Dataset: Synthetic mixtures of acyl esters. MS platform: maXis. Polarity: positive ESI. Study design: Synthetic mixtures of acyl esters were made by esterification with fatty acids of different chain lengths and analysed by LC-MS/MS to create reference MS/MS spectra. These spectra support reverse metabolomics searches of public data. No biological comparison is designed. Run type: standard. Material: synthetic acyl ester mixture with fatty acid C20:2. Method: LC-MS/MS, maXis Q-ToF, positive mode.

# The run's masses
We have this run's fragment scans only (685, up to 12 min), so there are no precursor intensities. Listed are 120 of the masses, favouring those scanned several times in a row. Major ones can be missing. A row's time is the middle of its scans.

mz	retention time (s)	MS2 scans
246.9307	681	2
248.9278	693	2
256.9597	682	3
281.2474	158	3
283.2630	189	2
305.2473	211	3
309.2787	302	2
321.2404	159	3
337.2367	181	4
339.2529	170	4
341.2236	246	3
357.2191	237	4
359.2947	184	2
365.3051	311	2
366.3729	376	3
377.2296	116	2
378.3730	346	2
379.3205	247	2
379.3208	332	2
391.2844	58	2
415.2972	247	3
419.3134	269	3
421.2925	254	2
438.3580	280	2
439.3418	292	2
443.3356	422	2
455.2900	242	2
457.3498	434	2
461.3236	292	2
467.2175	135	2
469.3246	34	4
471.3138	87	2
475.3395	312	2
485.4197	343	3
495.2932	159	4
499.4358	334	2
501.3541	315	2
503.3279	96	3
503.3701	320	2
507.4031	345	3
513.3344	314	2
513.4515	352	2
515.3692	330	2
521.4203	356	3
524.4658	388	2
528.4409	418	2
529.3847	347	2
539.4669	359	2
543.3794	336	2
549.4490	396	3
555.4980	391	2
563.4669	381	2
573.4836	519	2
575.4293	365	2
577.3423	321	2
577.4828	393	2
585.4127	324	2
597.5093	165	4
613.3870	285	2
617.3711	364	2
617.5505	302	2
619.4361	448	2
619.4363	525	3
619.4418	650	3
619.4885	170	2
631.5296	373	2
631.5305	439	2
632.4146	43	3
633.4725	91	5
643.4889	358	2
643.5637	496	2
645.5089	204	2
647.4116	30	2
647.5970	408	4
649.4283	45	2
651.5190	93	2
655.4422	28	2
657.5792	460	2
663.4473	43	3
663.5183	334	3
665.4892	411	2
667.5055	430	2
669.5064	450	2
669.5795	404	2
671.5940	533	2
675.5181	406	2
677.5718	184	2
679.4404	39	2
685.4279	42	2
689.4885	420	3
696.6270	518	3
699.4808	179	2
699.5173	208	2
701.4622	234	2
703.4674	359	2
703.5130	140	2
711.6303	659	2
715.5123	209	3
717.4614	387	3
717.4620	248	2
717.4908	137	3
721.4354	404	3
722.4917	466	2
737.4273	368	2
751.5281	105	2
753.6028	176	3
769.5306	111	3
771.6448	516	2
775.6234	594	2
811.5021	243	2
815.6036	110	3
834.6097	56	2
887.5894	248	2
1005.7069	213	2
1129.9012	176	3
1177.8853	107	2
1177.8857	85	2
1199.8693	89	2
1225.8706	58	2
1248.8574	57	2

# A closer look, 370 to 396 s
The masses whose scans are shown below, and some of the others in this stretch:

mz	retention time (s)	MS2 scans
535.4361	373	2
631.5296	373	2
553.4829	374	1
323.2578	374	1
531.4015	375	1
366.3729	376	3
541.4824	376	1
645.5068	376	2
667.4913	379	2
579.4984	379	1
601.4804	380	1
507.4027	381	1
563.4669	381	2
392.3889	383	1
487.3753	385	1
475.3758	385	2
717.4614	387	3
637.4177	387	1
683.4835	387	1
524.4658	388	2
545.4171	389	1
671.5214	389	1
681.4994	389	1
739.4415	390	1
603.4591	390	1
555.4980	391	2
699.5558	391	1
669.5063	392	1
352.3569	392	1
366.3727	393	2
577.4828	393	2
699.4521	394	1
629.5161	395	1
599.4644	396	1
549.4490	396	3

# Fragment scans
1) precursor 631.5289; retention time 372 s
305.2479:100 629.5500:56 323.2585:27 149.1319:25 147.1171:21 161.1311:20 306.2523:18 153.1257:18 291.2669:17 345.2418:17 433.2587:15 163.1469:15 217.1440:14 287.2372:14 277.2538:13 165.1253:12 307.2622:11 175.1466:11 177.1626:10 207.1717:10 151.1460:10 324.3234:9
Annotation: Tentative composition C40H71O5+.
Possible structures for C40H70O5 [M+H]+ (probability): CCCCCC=CCC=CCCCCCCCCCC(=O)OOOC(=O)CCCCCCCCCC=CCC=CCCCCC (7%); something else (93%)
Peaks: 147.1171: C11H15+; 177.1626: C13H21+; 217.1440: C11H21O4+; 287.2372: C20H31O+; 291.2669: C20H35O+; 307.2622: C20H35O2+; 323.2585: C20H35O3+; 345.2418: C22H33O3+

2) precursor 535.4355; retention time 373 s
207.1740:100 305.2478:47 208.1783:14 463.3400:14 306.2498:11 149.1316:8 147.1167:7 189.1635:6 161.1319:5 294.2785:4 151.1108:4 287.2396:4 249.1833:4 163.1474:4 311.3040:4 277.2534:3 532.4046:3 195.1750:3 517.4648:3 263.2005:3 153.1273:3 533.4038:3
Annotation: Tentative composition C33H59O5+.
Peaks: 147.1167: C11H15+; 151.1108: C10H15O+; 189.1635: C14H21+; 207.1740: C14H23O+; 463.3400: C28H47O5+ loss of C5H12

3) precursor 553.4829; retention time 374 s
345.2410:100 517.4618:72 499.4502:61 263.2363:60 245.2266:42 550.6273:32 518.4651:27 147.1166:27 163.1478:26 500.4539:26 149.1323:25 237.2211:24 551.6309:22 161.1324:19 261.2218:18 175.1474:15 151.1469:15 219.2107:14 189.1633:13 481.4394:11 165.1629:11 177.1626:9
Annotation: C34H65O5+; most likely C34H64O5 as [M+H]+. No structure assigned.
Peaks: 147.1166: C11H15+; 151.1469: C11H19+; 165.1629: C12H21+; 175.1474: C13H19+; 177.1626: C13H21+; 189.1633: C14H21+; 219.2107: C16H27+; 237.2211: C16H29O+; 245.2266: C18H29+; 261.2218: C18H29O+; 263.2363: C18H31O+; 481.4394: C34H57O+; 499.4502: C34H59O2+ loss of 3 H2O; 517.4618: C34H61O3+ loss of 2 H2O

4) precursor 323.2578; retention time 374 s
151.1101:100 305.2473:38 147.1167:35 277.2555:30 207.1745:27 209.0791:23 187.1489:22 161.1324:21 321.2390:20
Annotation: The ion is C20H35O3+.

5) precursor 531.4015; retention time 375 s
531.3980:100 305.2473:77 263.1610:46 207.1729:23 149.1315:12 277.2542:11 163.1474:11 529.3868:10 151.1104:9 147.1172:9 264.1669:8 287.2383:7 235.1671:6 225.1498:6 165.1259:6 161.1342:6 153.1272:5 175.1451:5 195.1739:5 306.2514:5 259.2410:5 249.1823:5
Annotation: Small ions: 153.1272 C10H17O+, 147.1172 C11H15+. No confident formula. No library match.

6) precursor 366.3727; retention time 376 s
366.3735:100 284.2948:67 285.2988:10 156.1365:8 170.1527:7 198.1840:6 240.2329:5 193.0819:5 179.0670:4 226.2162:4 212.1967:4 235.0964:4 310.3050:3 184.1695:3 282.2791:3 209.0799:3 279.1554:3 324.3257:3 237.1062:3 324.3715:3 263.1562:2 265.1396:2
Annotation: C24H48NO+; most likely C24H47NO as [M+H]+. No structure assigned.
Peaks: 170.1527: C10H20NO+; 184.1695: C11H22NO+; 198.1840: C12H24NO+; 226.2162: C14H28NO+; 282.2791: C18H36NO+ loss of C6H12; 284.2948: C18H38NO+ loss of C6H10; 324.3257: C21H42NO+ loss of C3H6; 366.3735: C24H48NO+ (precursor)

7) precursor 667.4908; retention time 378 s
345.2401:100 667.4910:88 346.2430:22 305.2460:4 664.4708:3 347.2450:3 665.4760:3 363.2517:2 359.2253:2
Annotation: Tentative composition C40H68NaO6+. A better scan would help confirm this.

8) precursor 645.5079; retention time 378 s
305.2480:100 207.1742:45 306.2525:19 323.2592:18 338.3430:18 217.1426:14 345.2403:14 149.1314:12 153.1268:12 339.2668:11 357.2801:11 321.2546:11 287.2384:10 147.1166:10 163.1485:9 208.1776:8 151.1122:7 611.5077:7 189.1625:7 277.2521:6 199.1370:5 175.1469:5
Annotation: The ion is C40H69O6+.
Peaks: 147.1166: C11H15+; 151.1122: C10H15O+; 153.1268: C10H17O+; 175.1469: C13H19+; 189.1625: C14H21+; 207.1742: C14H23O+; 217.1426: C11H21O4+; 277.2521: C19H33O+; 339.2668: C24H35O+; 345.2403: C22H33O3+

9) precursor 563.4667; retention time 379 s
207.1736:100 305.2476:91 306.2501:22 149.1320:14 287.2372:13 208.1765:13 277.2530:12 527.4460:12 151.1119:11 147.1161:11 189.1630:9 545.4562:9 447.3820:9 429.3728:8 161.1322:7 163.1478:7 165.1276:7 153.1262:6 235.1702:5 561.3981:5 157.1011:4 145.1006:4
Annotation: C35H63O5+; most likely C35H62O5 as [M+H]+. No structure assigned. A better scan would help confirm this.
Peaks: 147.1161: C11H15+; 151.1119: C10H15O+; 153.1262: C10H17O+; 165.1276: C11H17O+; 189.1630: C14H21+; 207.1736: C14H23O+; 277.2530: C19H33O+; 287.2372: C20H31O+; 429.3728: C29H49O2+; 447.3820: C29H51O3+; 527.4460: C35H59O3+ loss of 2 H2O; 545.4562: C35H61O4+ loss of H2O

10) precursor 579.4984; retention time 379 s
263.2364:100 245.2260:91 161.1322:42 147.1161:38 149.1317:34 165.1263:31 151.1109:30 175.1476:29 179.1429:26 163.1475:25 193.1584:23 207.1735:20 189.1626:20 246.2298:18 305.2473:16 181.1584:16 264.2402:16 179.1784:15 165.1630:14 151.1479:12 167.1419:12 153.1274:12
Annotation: [M+H]+ of C36H66O5; a weak lead is CCCCCCC(O)CC=CCCCCCCCC(=O)OC(CC=CCCCCCCCC(=O)O)CCCCCC or something close to it. Likely class: Fatty Acyls.
Possible structures for C36H66O5 [M+H]+ (probability): CCCCCCC(O)CC=CCCCCCCCC(=O)OC(CC=CCCCCCCCC(=O)O)CCCCCC (10%); CCCCCCC(CC=CCCCCCCCC(=O)O)OC(CC=CCCCCCCCC(=O)O)CCCCCC (7%); CCCCCC=CCC(CCCCCCCCC(=O)O)OC(CC=CCCCCC)CCCCCCCCC(=O)O (5%); 10-[(Z)-10-hydroxyoctadec-12-enoyl]oxyoctadec-12-enoic acid, CCCCCC=CCC(O)CCCCCCCCC(=O)OC(CC=CCCCCC)CCCCCCCCC(=O)O (4%); CCCCCC=CCCC(CCCCCCCC(=O)O)OC(CCC=CCCCCC)CCCCCCCC(=O)O (3%); something else (71%)
Peaks: 147.1161: C11H15+; 151.1109: C10H15O+; 151.1479: C11H19+; 153.1274: C10H17O+; 165.1263: C11H17O+; 165.1630: C12H21+; 167.1419: C11H19O+; 175.1476: C13H19+; 179.1429: C12H19O+; 179.1784: C13H23+; 181.1584: C12H21O+; 189.1626: C14H21+; 193.1584: C13H21O+; 207.1735: C14H23O+; 245.2260: C18H29+; 263.2364: C18H31O+

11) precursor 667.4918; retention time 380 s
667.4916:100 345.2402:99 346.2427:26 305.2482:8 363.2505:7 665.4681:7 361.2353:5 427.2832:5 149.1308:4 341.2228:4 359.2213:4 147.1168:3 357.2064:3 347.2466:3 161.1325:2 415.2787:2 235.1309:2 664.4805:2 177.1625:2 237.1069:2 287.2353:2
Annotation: Tentative composition C40H68NaO6+. A better scan would help confirm this.
Peaks: 427.2832: C27H39O4+; 667.4916: C40H68NaO6+ (precursor)

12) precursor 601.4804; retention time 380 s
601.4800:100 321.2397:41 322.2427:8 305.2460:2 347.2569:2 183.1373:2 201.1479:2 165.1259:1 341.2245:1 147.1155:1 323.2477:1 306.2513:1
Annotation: Appears at about the same time as scan 10, and the two masses fit one molecule, C36H66O5, as [M+H]+ there and [M+Na]+ here. So this ion is probably C36H66NaO5+.
Possible structures for C36H66O5 [M+Na]+ (probability): CCCCCCC(O)CC=CCCCCCCCC(=O)OC(=O)CCCCCCCC=CCC(O)CCCCCC (7%); 12-[(12R)-12-hydroxyoctadec-9-enoyl]oxyoctadec-2-enoic acid, CCCCCCC(O)CC=CCCCCCCCC(=O)OC(CCCCCC)CCCCCCCCC=CC(=O)O (6%); something else (87%)
Peaks: 183.1373: C11H19O2+; 201.1479: C11H21O3+; 321.2397: C18H34NaO3+; 347.2569: C22H35O3+; 601.4800: C36H66NaO5+ (precursor)

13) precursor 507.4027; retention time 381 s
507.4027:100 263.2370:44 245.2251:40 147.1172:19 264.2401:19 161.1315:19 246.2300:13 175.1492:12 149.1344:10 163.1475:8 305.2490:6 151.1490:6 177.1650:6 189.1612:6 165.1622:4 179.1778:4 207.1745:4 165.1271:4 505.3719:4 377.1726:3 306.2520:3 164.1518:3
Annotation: Small ions: 165.1271 C11H17O+, 147.1172 C11H15+. No confident formula. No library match.

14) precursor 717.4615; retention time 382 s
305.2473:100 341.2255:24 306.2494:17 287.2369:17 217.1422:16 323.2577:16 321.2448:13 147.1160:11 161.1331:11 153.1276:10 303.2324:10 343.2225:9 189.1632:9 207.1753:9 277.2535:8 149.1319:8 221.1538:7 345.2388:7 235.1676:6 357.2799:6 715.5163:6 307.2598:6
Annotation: Small ions: 153.1276 C10H17O+, 147.1160 C11H15+. No confident formula. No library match.

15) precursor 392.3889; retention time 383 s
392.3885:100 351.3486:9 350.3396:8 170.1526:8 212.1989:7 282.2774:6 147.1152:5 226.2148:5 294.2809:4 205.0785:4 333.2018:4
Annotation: Tentatively the lipid FA 22:2 amide of isobutylamine (C26H49NO, [M+H]+).

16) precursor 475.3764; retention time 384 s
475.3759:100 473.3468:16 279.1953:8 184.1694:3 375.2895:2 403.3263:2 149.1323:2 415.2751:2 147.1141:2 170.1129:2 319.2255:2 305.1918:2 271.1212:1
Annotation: Tentative composition C28H52NaO4+. A better scan would help confirm this.

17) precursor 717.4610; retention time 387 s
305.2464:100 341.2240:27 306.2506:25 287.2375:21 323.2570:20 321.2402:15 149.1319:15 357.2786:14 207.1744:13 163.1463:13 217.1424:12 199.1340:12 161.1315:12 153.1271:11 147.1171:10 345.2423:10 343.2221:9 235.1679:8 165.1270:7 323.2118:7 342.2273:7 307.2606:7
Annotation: Small ions: 165.1270 C11H17O+, 153.1271 C10H17O+, 147.1171 C11H15+. No confident formula. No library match.

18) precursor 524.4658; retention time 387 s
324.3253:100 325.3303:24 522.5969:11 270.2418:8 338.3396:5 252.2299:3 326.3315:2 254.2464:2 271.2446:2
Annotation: Tentative formulas, best first: C32H62NO4+ 0.67. Top candidate: [M+H]+ of C32H61NO4. If C32H62NO4+: peaks explained: 338.3396 C22H44NO+, 324.3253 C21H42NO+, 270.2418 C16H32NO2+. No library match.

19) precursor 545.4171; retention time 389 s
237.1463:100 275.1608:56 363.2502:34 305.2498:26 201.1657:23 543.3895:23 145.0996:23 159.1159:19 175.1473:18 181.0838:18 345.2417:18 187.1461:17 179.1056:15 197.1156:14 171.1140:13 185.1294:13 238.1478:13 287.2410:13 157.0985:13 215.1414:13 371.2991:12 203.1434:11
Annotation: Small ions: 159.1159 C12H15+. No confident formula. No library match.

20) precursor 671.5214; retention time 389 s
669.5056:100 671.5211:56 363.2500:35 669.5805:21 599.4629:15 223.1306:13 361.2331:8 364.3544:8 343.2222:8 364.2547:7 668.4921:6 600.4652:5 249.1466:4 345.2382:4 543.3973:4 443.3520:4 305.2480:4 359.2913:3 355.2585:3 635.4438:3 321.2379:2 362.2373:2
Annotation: Tentative composition C40H72NaO6+.

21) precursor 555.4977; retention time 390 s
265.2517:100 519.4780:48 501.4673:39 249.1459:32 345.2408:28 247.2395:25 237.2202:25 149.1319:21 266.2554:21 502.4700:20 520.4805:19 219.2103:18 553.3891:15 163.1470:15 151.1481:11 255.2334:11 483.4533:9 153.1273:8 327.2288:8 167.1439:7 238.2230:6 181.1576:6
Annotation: Tentative composition C34H67O5+. A better scan would help confirm this.
Peaks: 151.1481: C11H19+; 153.1273: C10H17O+; 181.1576: C12H21O+; 219.2103: C16H27+; 237.2202: C16H29O+; 265.2517: C18H33O+; 483.4533: C34H59O+; 501.4673: C34H61O2+ loss of 3 H2O; 519.4780: C34H63O3+ loss of 2 H2O

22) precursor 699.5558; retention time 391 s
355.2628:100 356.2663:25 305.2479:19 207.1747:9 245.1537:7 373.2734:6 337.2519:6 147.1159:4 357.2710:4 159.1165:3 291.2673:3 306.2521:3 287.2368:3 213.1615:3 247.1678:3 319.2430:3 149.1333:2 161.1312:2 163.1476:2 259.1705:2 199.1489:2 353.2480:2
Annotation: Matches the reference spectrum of *OC1CCC2(C)C(C1)CC(O)C1C2CC(O)C2(C)C(C(C)CCC(=O)O)CCC12 with * = one 20:2 acyl chain: C44H74O6, ion [M+H]+. The chain is known only by its carbons and double bonds.
Peaks: 147.1159: C11H15+; 159.1165: C12H15+; 207.1747: C14H23O+; 245.1537: C16H21O2+; 247.1678: C16H23O2+; 287.2368: C20H31O+; 291.2673: C20H35O+; 319.2430: C24H31+; 337.2519: C24H33O+; 353.2480: C24H33O2+; 355.2628: C24H35O2+; 373.2734: C24H37O3+

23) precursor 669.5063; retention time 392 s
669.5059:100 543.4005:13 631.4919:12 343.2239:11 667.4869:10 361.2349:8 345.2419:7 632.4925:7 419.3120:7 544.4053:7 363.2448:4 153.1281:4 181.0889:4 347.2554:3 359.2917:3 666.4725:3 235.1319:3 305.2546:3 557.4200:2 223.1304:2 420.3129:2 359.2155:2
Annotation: Tentative composition C40H70NaO6+.
Peaks: 153.1281: C10H17O+; 223.1304: C11H20NaO3+; 235.1319: C14H19O3+; 343.2239: C20H32NaO3+; 345.2419: C22H33O3+; 347.2554: C20H36NaO3+; 359.2917: C22H40NaO2+; 419.3120: C24H44NaO4+; 543.4005: C32H56NaO5+; 557.4200: C35H57O5+; 669.5059: C40H70NaO6+ (precursor)

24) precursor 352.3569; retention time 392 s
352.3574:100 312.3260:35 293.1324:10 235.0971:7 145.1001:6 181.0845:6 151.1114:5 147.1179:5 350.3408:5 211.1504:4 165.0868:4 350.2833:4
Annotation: The ion is C23H46NO+. A better scan would help confirm this.

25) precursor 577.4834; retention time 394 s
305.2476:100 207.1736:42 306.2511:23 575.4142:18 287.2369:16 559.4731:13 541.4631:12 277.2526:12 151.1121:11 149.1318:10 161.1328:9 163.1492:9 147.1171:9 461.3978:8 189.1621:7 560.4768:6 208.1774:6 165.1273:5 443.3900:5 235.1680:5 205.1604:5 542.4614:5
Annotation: Tentative composition C36H65O5+.
Peaks: 147.1171: C11H15+; 151.1121: C10H15O+; 165.1273: C11H17O+; 207.1736: C14H23O+; 235.1680: C15H23O2+; 277.2526: C19H33O+; 287.2369: C20H31O+; 461.3978: C30H53O3+; 541.4631: C36H61O3+ loss of 2 H2O; 559.4731: C36H63O4+ loss of H2O

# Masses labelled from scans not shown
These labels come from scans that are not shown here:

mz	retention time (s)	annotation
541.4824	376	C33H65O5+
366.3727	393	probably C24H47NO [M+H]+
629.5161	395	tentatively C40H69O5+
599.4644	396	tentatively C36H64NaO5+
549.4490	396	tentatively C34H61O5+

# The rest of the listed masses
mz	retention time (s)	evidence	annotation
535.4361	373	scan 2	tentatively C33H59O5+
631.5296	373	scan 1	tentatively C40H71O5+
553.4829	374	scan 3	probably C34H64O5 [M+H]+
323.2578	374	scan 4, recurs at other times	probably C20H35O3+ (perhaps background, or a peak's tail)
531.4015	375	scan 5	no label
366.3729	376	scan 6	probably C24H47NO [M+H]+
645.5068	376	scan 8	C40H69O6+
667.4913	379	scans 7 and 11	tentatively C40H68NaO6+
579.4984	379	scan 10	tentatively CCCCCCC(O)CC=CCCCCCCCC(=O)OC(CC=CCCCCCCCC(=O)O)CCCCCC or an isomer, C36H66O5 [M+H]+
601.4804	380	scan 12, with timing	probably [M+Na]+ of the molecule that gives 579.4984 (C36H66O5)
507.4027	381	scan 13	no label
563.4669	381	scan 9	probably C35H62O5 [M+H]+
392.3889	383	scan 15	tentatively FA 22:2 amide of isobutylamine, C26H49NO [M+H]+
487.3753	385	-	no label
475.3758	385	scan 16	tentatively C28H52NaO4+
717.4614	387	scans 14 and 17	no label
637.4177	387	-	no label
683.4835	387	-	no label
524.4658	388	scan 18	no label
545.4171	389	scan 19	no label
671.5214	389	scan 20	tentatively C40H72NaO6+
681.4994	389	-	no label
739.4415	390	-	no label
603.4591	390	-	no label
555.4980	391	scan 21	tentatively C34H67O5+
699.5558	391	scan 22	probably C44H74O6 [M+H]+
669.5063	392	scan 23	tentatively C40H70NaO6+
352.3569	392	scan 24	probably C23H46NO+
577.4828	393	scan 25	tentatively C36H65O5+
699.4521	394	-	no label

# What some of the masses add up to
- At 379 s, 2 masses probably come from one molecule, tentatively CCCCCCC(O)CC=CCCCCCCCC(=O)OC(CC=CCCCCCCCC(=O)O)CCCCCC or an isomer (C36H66O5): 579.4984 [M+H]+ and 601.4804 [M+Na]+.